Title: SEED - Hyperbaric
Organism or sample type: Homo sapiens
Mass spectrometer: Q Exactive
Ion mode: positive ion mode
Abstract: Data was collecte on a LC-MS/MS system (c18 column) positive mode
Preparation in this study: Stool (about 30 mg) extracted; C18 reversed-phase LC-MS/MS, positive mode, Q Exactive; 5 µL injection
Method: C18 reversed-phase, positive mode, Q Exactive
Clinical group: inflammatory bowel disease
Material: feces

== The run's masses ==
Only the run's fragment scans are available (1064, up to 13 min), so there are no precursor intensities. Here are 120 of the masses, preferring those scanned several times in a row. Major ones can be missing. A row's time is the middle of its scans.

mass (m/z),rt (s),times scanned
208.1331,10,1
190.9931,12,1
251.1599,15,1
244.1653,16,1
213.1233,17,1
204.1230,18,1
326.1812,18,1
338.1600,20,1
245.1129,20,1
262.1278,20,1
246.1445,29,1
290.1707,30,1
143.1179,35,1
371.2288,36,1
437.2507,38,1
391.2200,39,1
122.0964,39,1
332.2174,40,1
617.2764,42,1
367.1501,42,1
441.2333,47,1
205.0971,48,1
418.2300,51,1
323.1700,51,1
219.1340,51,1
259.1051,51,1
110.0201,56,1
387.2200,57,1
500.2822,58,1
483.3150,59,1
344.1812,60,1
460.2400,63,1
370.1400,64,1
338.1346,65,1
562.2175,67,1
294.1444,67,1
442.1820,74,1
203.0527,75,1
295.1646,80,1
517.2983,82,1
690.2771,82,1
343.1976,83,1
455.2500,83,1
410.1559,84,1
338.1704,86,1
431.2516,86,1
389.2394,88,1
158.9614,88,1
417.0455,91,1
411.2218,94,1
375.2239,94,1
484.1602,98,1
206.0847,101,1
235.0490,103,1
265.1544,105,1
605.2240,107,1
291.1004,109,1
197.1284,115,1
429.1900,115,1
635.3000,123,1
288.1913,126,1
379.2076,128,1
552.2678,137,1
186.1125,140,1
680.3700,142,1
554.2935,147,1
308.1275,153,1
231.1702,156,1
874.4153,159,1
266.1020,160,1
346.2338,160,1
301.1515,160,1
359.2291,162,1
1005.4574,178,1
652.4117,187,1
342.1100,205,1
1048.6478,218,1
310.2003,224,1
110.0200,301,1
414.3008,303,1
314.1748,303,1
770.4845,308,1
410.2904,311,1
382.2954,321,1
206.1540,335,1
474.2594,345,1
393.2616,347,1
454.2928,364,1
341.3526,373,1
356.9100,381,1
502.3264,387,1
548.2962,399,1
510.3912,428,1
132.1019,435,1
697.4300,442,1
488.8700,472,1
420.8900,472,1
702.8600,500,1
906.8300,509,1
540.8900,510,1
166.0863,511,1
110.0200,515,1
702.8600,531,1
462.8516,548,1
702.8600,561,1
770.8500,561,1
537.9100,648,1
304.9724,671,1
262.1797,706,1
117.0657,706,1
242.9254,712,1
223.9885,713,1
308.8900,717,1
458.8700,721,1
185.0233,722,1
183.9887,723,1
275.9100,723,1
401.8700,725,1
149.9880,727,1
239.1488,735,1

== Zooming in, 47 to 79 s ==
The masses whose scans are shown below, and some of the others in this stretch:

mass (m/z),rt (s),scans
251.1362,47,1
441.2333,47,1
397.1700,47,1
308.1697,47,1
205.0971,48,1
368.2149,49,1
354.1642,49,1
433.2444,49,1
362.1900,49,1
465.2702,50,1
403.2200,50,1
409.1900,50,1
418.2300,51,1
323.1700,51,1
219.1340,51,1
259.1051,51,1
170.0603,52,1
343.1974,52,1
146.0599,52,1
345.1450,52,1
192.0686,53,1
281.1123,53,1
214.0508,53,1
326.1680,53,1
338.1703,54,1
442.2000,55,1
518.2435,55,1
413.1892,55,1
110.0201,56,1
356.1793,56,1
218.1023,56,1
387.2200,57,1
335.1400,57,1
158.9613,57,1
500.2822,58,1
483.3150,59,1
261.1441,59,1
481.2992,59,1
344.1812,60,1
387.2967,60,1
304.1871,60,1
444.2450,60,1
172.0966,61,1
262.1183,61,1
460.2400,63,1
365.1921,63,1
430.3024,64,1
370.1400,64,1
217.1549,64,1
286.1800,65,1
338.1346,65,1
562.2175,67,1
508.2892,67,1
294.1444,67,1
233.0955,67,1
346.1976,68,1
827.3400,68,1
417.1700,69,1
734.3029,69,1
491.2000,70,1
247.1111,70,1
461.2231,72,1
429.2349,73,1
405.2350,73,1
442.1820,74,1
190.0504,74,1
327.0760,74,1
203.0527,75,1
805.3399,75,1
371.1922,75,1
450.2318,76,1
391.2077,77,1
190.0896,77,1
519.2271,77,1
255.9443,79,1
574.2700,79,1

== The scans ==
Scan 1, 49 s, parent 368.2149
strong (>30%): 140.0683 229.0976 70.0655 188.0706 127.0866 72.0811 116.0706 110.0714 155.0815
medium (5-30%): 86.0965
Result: By mass alone: 155.0815 C7H11N2O2+, 127.0866 C6H11N2O+, 116.0706 C5H10NO2+, 110.0714 C5H8N3+, 86.0965 C5H12N+, 72.0811 C4H10N+, 70.0655 C4H8N+. Possible markers: 110.0714 (histidine immonium), 86.0965 (leucine or isoleucine immonium), 70.0655 (proline immonium).

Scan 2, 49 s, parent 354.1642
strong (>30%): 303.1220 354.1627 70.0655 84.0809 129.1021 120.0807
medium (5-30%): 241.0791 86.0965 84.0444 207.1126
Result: Tentative composition C14H25N3NaO6+. This ion alone may not settle the call.
Peaks:
- 70.0655: C4H8N+
- 84.0444: C4H6NO+
- 84.0809: C5H10N+
- 86.0965: C5H12N+
- 120.0807: C8H10N+
- 129.1021: C6H13N2O+
- 207.1126: C11H15N2O2+
- 241.0791: C8H14N2NaO5+
- 354.1627: C14H25N3NaO6+ (precursor)

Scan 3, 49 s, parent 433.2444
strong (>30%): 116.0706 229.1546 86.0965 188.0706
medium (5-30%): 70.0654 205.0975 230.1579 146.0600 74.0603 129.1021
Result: Tentative composition C22H33N4O5+. This spectrum alone may not be enough to confirm it.
Peaks:
- 70.0654: C4H8N+
- 74.0603: C3H8NO+
- 86.0965: C5H12N+
- 116.0706: C5H10NO2+
- 129.1021: C6H13N2O+
- 146.0600: C9H8NO+
- 188.0706: C11H10NO2+
- 205.0975: C11H13N2O2+
- 229.1546: C11H21N2O3+

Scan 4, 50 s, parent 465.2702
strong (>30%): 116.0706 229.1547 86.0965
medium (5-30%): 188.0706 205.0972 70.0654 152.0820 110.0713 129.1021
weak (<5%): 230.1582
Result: By mass alone: 152.0820 C7H10N3O+, 129.1021 C6H13N2O+, 116.0706 C5H10NO2+, 110.0713 C5H8N3+, 86.0965 C5H12N+, 70.0654 C4H8N+. Possible markers: 86.0965 (leucine or isoleucine immonium). Tentative formulas, best first: C23H37N4O6+ 0.25.

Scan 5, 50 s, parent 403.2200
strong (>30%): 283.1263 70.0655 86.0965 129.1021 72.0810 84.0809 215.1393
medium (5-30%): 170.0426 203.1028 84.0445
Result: By mass alone: 129.1021 C6H13N2O+, 86.0965 C5H12N+, 84.0809 C5H10N+, 84.0445 C4H6NO+, 72.0810 C4H10N+, 70.0655 C4H8N+. Possible markers: 86.0965 (leucine or isoleucine immonium), 84.0809 (lysine or pipecolate immonium), 84.0445 (glutamate or glutamine fragment). Tentative formulas, best first: C20H32N2NaO5+ 0.12.

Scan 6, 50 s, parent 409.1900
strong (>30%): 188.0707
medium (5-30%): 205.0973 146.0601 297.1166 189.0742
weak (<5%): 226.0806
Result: Tentative formulas, best first: C19H29N4O4S+ 0.22.

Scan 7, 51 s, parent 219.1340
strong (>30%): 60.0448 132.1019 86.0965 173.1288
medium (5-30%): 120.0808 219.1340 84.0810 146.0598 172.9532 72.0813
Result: C9H19N2O4+; most likely C9H18N2O4 as [M+H]+. No structure assigned.
Peaks:
- 60.0448: C2H6NO+
- 72.0813: C4H10N+
- 84.0810: C5H10N+
- 86.0965: C5H12N+
- 120.0808: C8H10N+
- 132.1019: C6H14NO2+ (loss of C3H5NO2)
- 173.1288: C8H17N2O2+ (loss of CH2O2)
- 219.1340: C9H19N2O4+ (precursor)

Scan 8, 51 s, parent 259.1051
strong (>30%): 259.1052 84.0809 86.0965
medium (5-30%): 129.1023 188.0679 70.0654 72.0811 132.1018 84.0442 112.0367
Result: Tentative composition C12H16N2NaO3+. This ion alone may not settle the call.
Peaks:
- 70.0654: C4H8N+
- 72.0811: C4H10N+
- 84.0442: C4H6NO+
- 84.0809: C5H10N+
- 86.0965: C5H12N+
- 112.0367: C3H7NNaO2+
- 129.1023: C6H13N2O+
- 132.1018: C6H14NO2+
- 188.0679: C9H11NNaO2+ (loss of C3H5NO)
- 259.1052: C12H16N2NaO3+ (precursor)

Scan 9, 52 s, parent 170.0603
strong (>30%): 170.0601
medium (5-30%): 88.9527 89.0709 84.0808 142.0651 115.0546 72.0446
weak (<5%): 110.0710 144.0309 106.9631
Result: Composition C11H8NO+; not identified further.

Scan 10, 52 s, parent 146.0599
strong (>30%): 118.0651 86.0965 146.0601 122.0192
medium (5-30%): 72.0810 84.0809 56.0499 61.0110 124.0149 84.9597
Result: Composition C9H8NO+; not identified further.

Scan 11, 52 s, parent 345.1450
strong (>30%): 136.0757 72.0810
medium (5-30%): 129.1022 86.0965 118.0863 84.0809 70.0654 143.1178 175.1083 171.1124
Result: [M+H]+ of C18H20N2O5; probably Tyr-Tyr, NC(Cc1ccc(O)cc1)C(=O)NC(Cc1ccc(O)cc1)C(=O)O or a near isomer.
Peaks:
- 70.0654: C4H8N+
- 72.0810: C4H10N+
- 84.0809: C5H10N+
- 86.0965: C5H12N+
- 118.0863: C5H12NO2+
- 129.1022: C6H13N2O+
- 136.0757: C8H10NO+
- 143.1178: C7H15N2O+
- 171.1124: C8H15N2O2+
- 175.1083: C7H15N2O3+

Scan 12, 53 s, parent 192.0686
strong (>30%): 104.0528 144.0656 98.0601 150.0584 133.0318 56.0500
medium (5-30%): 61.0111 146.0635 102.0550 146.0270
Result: [M+H]+, C7H13NO3S, CSCCC(N=C(C)O)C(=O)O, N-acetyl-dl-methionine [level 2] The spectrum does not separate it from CCCC(=O)NC(CS)C(=O)O.
Peaks:
- 56.0500: C3H6N+
- 61.0111: C2H5S+
- 98.0601: C5H8NO+ (loss of C2H6O2S)
- 102.0550: C4H8NO2+ (loss of C3H6OS)
- 104.0528: C4H10NS+ (loss of C3H4O3)
- 133.0318: C5H9O2S+ (loss of C2H5NO)
- 144.0656: C6H10NO3+ (loss of CH4S)
- 146.0635: C6H12NOS+ (loss of CH2O2)
- 150.0584: C5H12NO2S+ (loss of C2H2O)

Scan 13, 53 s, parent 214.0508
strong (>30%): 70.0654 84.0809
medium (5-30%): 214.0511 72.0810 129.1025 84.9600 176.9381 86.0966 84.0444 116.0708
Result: Comes out with scan 12, and together they fit one molecule, C7H13NO3S, as [M+H]+ there and [M+Na]+ here. The ion is then C7H13NNaO3S+.
Ranked candidates for C7H13NO3S [M+Na]+:
- 0.21 N-acetyl-dl-methionine, CSCCC(NC(C)=O)C(=O)O
- 0.79 none of these
Peaks:
- 70.0654: C4H8N+
- 72.0810: C4H10N+
- 84.0444: C4H6NO+
- 84.0809: C5H10N+
- 86.0966: C5H12N+
- 116.0708: C5H10NO2+ (loss of C2H3NaOS)
- 214.0511: C7H13NNaO3S+ (precursor)

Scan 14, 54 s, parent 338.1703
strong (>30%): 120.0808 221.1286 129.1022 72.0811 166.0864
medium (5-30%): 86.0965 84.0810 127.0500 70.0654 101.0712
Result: Tentatively Ala-Thr-Phe, CC(N)C(=O)NC(C(=O)NC(Cc1ccccc1)C(=O)O)C(C)O or a related isomer (C16H23N3O5, [M+H]+).
Peaks:
- 70.0654: C4H8N+
- 72.0811: C4H10N+
- 84.0810: C5H10N+
- 86.0965: C5H12N+
- 101.0712: C4H9N2O+
- 120.0808: C8H10N+
- 127.0500: C5H7N2O2+
- 129.1022: C6H13N2O+
- 166.0864: C9H12NO2+
- 221.1286: C12H17N2O2+

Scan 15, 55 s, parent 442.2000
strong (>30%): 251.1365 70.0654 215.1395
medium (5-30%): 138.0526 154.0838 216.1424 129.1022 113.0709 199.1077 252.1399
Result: By mass alone: 129.1022 C6H13N2O+, 113.0709 C5H9N2O+, 70.0654 C4H8N+. Possible markers: 70.0654 (proline immonium). Tentative formulas, best first: C20H32N3O6S+ 0.17.

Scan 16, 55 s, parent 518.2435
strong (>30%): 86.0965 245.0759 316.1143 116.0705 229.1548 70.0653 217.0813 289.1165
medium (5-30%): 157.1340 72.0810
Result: By mass alone: 157.1340 C8H17N2O+, 116.0705 C5H10NO2+, 86.0965 C5H12N+, 72.0810 C4H10N+, 70.0653 C4H8N+. Possible markers: 86.0965 (leucine or isoleucine immonium), 70.0653 (proline immonium).

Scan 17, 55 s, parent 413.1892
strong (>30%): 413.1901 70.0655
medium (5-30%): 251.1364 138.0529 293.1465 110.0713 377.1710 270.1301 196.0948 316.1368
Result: Precursor loses C6H10O5 to 251.1364. By mass alone: 110.0713 C5H8N3+, 70.0655 C4H8N+. Possible markers: 110.0713 (histidine immonium), 70.0655 (proline immonium).

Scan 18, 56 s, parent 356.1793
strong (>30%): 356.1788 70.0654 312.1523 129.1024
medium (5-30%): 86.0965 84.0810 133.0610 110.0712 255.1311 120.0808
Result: C14H27N3NaO6+; most likely C14H27N3O6 as [M+Na]+. No structure assigned.
Peaks:
- 70.0654: C4H8N+
- 84.0810: C5H10N+
- 86.0965: C5H12N+
- 110.0712: C5H8N3+
- 120.0808: C8H10N+
- 129.1024: C6H13N2O+
- 133.0610: C4H9N2O3+
- 255.1311: C10H20N2NaO4+
- 312.1523: C12H23N3NaO5+ (loss of C2H4O)
- 356.1788: C14H27N3NaO6+ (precursor)

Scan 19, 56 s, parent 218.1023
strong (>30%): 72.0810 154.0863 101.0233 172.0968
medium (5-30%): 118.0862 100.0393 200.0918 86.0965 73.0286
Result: [M+H]+ of C9H15NO5, probably 2-(3-carboxypropanoylamino)-3-methylbutanoic acid, CC(C)C(NC(=O)CCC(=O)O)C(=O)O.
Ranked candidates for C9H15NO5 [M+H]+:
- 0.73 2-(3-carboxypropanoylamino)-3-methylbutanoic acid, CC(C)C(NC(=O)CCC(=O)O)C(=O)O
- 0.27 none of these
Peaks:
- 72.0810: C4H10N+ valine immonium
- 73.0286: C3H5O2+
- 86.0965: C5H12N+
- 100.0393: C4H6NO2+
- 101.0233: C4H5O3+
- 118.0862: C5H12NO2+
- 154.0863: C8H12NO2+ (loss of CH2O2 + H2O)
- 172.0968: C8H14NO3+ (loss of CH2O2)
- 200.0918: C9H14NO4+ (loss of H2O)

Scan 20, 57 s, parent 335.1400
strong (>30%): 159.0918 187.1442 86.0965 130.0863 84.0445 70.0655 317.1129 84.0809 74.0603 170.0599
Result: By mass alone: 159.0918 C10H11N2+, 130.0863 C6H12NO2+, 86.0965 C5H12N+, 84.0809 C5H10N+, 84.0445 C4H6NO+, 74.0603 C3H8NO+, 70.0655 C4H8N+. Possible markers: 159.0918 (tryptophan immonium), 86.0965 (leucine or isoleucine immonium), 84.0809 (lysine or pipecolate immonium). Tentative formulas, best first: C17H20FN2O4+ 0.20.

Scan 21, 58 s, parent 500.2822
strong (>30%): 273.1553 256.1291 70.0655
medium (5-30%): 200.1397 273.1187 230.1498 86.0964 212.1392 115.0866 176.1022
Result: By mass alone: 115.0866 C5H11N2O+, 86.0964 C5H12N+, 70.0655 C4H8N+. Possible markers: 70.0655 (proline immonium).

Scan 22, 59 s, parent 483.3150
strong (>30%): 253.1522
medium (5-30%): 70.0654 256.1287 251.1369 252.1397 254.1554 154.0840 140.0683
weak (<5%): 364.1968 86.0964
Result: Tentative composition C22H44N4NaO6+.
Peaks:
- 70.0654: C4H8N+
- 86.0964: C5H12N+
- 140.0683: C5H11NNaO2+
- 154.0840: C6H13NNaO2+
- 251.1369: C11H20N2NaO3+
- 253.1522: C11H22N2NaO3+
- 256.1287: C11H18N3O4+

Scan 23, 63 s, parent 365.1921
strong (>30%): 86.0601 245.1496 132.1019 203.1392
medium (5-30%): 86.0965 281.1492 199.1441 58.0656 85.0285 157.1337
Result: C15H29N2O8+; most likely C15H28N2O8 as [M+H]+. No structure assigned.
Peaks:
- 58.0656: C3H8N+
- 85.0285: C4H5O2+
- 86.0601: C4H8NO+
- 86.0965: C5H12N+
- 132.1019: C6H14NO2+
- 157.1337: C8H17N2O+
- 199.1441: C10H19N2O2+
- 203.1392: C9H19N2O3+
- 245.1496: C11H21N2O4+
- 281.1492: C14H21N2O4+

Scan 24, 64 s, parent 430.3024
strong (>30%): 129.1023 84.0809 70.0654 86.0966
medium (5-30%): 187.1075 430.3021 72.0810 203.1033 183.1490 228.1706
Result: C20H40N5O5+; most likely C20H39N5O5 as [M+H]+. No structure assigned.
Peaks:
- 70.0654: C4H8N+
- 72.0810: C4H10N+
- 84.0809: C5H10N+
- 86.0966: C5H12N+
- 129.1023: C6H13N2O+
- 183.1490: C10H19N2O+
- 187.1075: C8H15N2O3+
- 203.1033: C8H15N2O4+
- 228.1706: C11H22N3O2+
- 430.3021: C20H40N5O5+ (precursor)

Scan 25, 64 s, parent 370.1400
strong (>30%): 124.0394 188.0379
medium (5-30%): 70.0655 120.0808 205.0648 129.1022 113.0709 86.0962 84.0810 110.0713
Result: Tentative formulas, best first: C19H20N3O5+ 0.83. The first would be C19H19N3O5 as [M+H]+. If C19H20N3O5+: assigned ions: 205.0648 C15H9O+, 129.1022 C6H13N2O+, 124.0394 C6H6NO2+, 120.0808 C8H10N+, 113.0709 C5H9N2O+, 110.0713 C5H8N3+, 86.0962 C5H12N+, 84.0810 C5H10N+, 70.0655 C4H8N+.

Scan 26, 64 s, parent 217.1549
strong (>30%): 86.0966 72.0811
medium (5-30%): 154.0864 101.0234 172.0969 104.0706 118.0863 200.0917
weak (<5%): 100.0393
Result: Level 3: related to the [M+H]+ ion of H-Leu-Ile-OH, CCC(C)C(NC(=O)C(N)CC(C)C)C(=O)O, with -C2H4 (-28.0313 Da). So [M+H]+ of C10H20N2O3. The scaffold is a hypothesis.
Peaks:
- 72.0811: C4H10N+
- 86.0966: C5H12N+
- 104.0706: C4H10NO2+
- 118.0863: C5H12NO2+ (loss of C5H9NO)

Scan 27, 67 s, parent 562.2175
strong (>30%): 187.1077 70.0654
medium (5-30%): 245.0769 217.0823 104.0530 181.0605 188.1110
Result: C22H36N5O10S+; most likely C22H35N5O10S as [M+H]+. No structure assigned.
Ranked candidates for C22H35N5O10S [M+H]+:
- 0.16 CSCCC(NC(=O)C(CCC(=O)O)NC(=O)C(N)CC(=O)O)C(=O)N1CCCC1C(=O)NC(C)C(=O)O (in silico)
- 0.84 none of these
Peaks:
- 70.0654: C4H8N+
- 104.0530: C4H10NS+
- 181.0605: C8H9N2O3+
- 187.1077: C8H15N2O3+
- 217.0823: C8H13N2O5+
- 245.0769: C9H13N2O6+

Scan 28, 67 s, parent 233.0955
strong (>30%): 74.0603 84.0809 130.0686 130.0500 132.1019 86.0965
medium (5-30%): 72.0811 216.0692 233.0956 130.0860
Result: C9H17N2O3S+; most likely C9H16N2O3S as [M+H]+. No structure assigned.
Peaks:
- 72.0811: C4H10N+
- 74.0603: C3H8NO+
- 84.0809: C5H10N+
- 86.0965: C5H12N+
- 130.0500: C5H8NO3+
- 130.0686: C6H12NS+
- 130.0860: C6H12NO2+
- 132.1019: C6H14NO2+
- 216.0692: C9H14NO3S+ (loss of NH3)
- 233.0956: C9H17N2O3S+ (precursor)

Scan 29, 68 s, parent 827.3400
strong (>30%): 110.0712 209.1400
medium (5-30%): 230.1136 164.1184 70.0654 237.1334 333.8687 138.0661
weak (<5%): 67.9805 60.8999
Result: By mass alone: 138.0661 C6H8N3O+, 110.0712 C5H8N3+, 70.0654 C4H8N+. Possible markers: 110.0712 (histidine immonium).

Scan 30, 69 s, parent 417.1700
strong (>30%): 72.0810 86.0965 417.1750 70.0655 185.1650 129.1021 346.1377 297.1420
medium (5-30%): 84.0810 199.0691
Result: By mass alone: 129.1021 C6H13N2O+, 86.0965 C5H12N+, 84.0810 C5H10N+, 72.0810 C4H10N+, 70.0655 C4H8N+. Possible markers: 86.0965 (leucine or isoleucine immonium), 84.0810 (lysine or pipecolate immonium), 70.0655 (proline immonium).

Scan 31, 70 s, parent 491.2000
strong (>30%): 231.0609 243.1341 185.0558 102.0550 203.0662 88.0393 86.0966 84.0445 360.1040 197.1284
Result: C19H31N4O11+; most likely C19H30N4O11 as [M+H]+. No structure assigned. Likely class: Polypeptides.
Ranked candidates for C19H30N4O11 [M+H]+:
- 0.07 CC(C)CC(NC(=O)C(CCC(=O)O)NC(=O)C(CC(=O)O)NC(=O)C(N)CC(=O)O)C(=O)O (in silico)
- 0.05 CCC(C)C(NC(=O)C(CCC(=O)O)NC(=O)C(CC(=O)O)NC(=O)C(N)CC(=O)O)C(=O)O (in silico)
- 0.88 none of these
Peaks:
- 84.0445: C4H6NO+
- 86.0966: C5H12N+
- 88.0393: C3H6NO2+
- 102.0550: C4H8NO2+
- 185.0558: C7H9N2O4+
- 197.1284: C10H17N2O2+
- 203.0662: C7H11N2O5+
- 231.0609: C8H11N2O6+
- 243.1341: C11H19N2O4+
- 360.1040: C13H18N3O9+

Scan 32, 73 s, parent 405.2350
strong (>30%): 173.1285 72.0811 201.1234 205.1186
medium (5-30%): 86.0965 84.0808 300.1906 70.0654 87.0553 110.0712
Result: C17H33N4O7+; most likely C17H32N4O7 as [M+H]+. No structure assigned.
Ranked candidates for C17H32N4O7 [M+H]+:
- 0.11 CC(C)CC(NC(=O)C(N)CO)C(=O)NC(C(=O)NC(CO)C(=O)O)C(C)C (in silico)
- 0.89 none of these
Peaks:
- 70.0654: C4H8N+
- 72.0811: C4H10N+
- 84.0808: C5H10N+
- 86.0965: C5H12N+
- 87.0553: C3H7N2O+
- 110.0712: C5H8N3+
- 173.1285: C8H17N2O2+
- 201.1234: C9H17N2O3+
- 205.1186: C8H17N2O4+
- 300.1906: C14H26N3O4+

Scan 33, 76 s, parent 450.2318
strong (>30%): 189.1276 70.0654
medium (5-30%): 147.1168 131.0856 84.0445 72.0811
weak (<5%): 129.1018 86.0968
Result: Tentative composition C19H33N5NaO6+. This ion alone may not settle the call.
Peaks:
- 70.0654: C4H8N+
- 72.0811: C4H10N+
- 84.0445: C4H6NO+
- 86.0968: C5H12N+
- 129.1018: C6H13N2O+
- 131.0856: C10H11+
- 147.1168: C11H15+
- 189.1276: C13H17O+

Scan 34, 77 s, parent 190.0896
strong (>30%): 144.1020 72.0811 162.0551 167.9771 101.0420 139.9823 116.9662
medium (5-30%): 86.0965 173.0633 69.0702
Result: C8H16NO2S+; most likely C8H15NO2S as [M+H]+. No structure assigned.
Ranked candidates for C8H15NO2S [M+H]+:
- 0.10 2-butyl-1,3-thiazolidine-4-carboxylic acid, CCCCC1NC(C(=O)O)CS1
- 0.08 2-(2-methylpropyl)-1,3-thiazolidine-4-carboxylic acid, CC(C)CC1NC(C(=O)O)CS1
- 0.82 none of these
Peaks:
- 69.0702: C5H9+
- 72.0811: C4H10N+
- 86.0965: C5H12N+
- 101.0420: C5H9S+ (loss of C3H7NO2)
- 144.1020: C7H14NO2+ (loss of CH2S)
- 173.0633: C8H13O2S+ (loss of NH3)

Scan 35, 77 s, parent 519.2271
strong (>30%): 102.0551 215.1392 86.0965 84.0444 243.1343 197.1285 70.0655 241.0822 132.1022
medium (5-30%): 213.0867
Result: C21H35N4O11+; most likely C21H34N4O11 as [M+H]+. No structure assigned.
Ranked candidates for C21H34N4O11 [M+H]+:
- 0.09 CC(C)CC(NC(=O)C(CCC(=O)O)NC(=O)C(CCC(=O)O)NC(=O)C(N)CCC(=O)O)C(=O)O (in silico)
- 0.06 CCC(C)C(NC(=O)C(CCC(=O)O)NC(=O)C(CCC(=O)O)NC(=O)C(N)CCC(=O)O)C(=O)O (in silico)
- 0.85 none of these
Peaks:
- 70.0655: C4H8N+
- 84.0444: C4H6NO+
- 86.0965: C5H12N+
- 102.0551: C4H8NO2+
- 132.1022: C6H14NO2+
- 197.1285: C10H17N2O2+
- 213.0867: C9H13N2O4+
- 215.1392: C10H19N2O3+
- 241.0822: C10H13N2O5+
- 243.1343: C11H19N2O4+

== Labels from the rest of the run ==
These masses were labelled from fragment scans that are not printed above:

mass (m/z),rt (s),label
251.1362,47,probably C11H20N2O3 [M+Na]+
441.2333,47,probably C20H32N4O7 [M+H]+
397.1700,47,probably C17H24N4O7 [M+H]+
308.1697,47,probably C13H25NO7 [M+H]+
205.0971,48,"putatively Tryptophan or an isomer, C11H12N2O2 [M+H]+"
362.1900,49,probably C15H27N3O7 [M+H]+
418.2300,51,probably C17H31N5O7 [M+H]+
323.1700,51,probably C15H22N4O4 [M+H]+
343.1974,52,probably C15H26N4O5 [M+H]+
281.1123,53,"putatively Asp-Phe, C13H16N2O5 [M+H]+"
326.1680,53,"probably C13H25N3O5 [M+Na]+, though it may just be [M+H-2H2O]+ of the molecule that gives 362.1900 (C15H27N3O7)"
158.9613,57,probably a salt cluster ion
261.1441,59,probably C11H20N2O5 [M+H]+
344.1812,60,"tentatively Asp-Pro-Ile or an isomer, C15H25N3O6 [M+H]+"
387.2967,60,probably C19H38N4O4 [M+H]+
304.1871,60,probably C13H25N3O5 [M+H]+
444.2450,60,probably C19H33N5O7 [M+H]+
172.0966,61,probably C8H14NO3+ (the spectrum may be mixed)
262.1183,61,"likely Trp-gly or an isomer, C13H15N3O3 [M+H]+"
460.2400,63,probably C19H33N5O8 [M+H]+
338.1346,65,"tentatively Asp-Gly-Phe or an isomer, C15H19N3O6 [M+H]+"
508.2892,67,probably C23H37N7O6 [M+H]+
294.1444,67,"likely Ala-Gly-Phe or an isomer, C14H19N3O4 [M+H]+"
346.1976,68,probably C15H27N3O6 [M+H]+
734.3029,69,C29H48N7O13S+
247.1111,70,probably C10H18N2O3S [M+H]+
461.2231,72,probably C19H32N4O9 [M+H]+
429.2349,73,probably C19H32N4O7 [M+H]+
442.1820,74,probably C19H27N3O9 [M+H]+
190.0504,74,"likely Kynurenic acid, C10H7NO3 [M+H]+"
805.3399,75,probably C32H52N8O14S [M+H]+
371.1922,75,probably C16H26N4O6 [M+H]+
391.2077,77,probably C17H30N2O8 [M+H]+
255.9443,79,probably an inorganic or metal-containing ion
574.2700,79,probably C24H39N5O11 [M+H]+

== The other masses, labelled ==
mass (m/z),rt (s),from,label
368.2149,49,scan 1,unknown
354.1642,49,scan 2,tentatively C14H25N3NaO6+
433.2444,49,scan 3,tentatively C22H33N4O5+
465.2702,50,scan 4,unknown
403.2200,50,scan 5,unknown
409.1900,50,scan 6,unknown
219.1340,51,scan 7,probably C9H18N2O4 [M+H]+
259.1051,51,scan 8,tentatively C12H16N2NaO3+
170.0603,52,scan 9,probably C11H8NO+
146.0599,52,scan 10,probably C9H8NO+
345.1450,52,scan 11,"likely Tyr-Tyr or an isomer, C18H20N2O5 [M+H]+"
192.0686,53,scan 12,"putatively N-acetyl-dl-methionine or an isomer, C7H13NO3S [M+H]+"
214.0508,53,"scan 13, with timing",probably [M+Na]+ of the molecule that gives 192.0686 (putatively N-acetyl-dl-methionine or an isomer)
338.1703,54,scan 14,"tentatively Ala-Thr-Phe or an isomer, C16H23N3O5 [M+H]+"
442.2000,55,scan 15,unknown
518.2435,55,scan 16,unknown
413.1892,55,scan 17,unknown
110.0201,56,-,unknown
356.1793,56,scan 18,probably C14H27N3O6 [M+Na]+
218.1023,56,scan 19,"likely 2-(3-carboxypropanoylamino)-3-methylbutanoic acid, C9H15NO5 [M+H]+"
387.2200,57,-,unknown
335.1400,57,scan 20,unknown
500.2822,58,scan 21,unknown
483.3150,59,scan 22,tentatively C22H44N4NaO6+
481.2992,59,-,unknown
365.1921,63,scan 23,probably C15H28N2O8 [M+H]+
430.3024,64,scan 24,probably C20H39N5O5 [M+H]+
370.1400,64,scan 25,unknown
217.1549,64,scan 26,probably C10H20N2O3 [M+H]+
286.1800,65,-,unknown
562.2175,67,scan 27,probably C22H35N5O10S [M+H]+
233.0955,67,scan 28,probably C9H16N2O3S [M+H]+
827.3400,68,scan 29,unknown
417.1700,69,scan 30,unknown
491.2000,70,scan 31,probably C19H30N4O11 [M+H]+
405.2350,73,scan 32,probably C17H32N4O7 [M+H]+
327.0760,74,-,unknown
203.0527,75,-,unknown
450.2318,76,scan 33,tentatively C19H33N5NaO6+
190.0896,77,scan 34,probably C8H15NO2S [M+H]+
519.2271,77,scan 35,probably C21H34N4O11 [M+H]+

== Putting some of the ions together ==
- At 53 s, 2 masses probably come from one molecule, putatively N-acetyl-dl-methionine or an isomer (C7H13NO3S): 192.0686 [M+H]+ and 214.0508 [M+Na]+.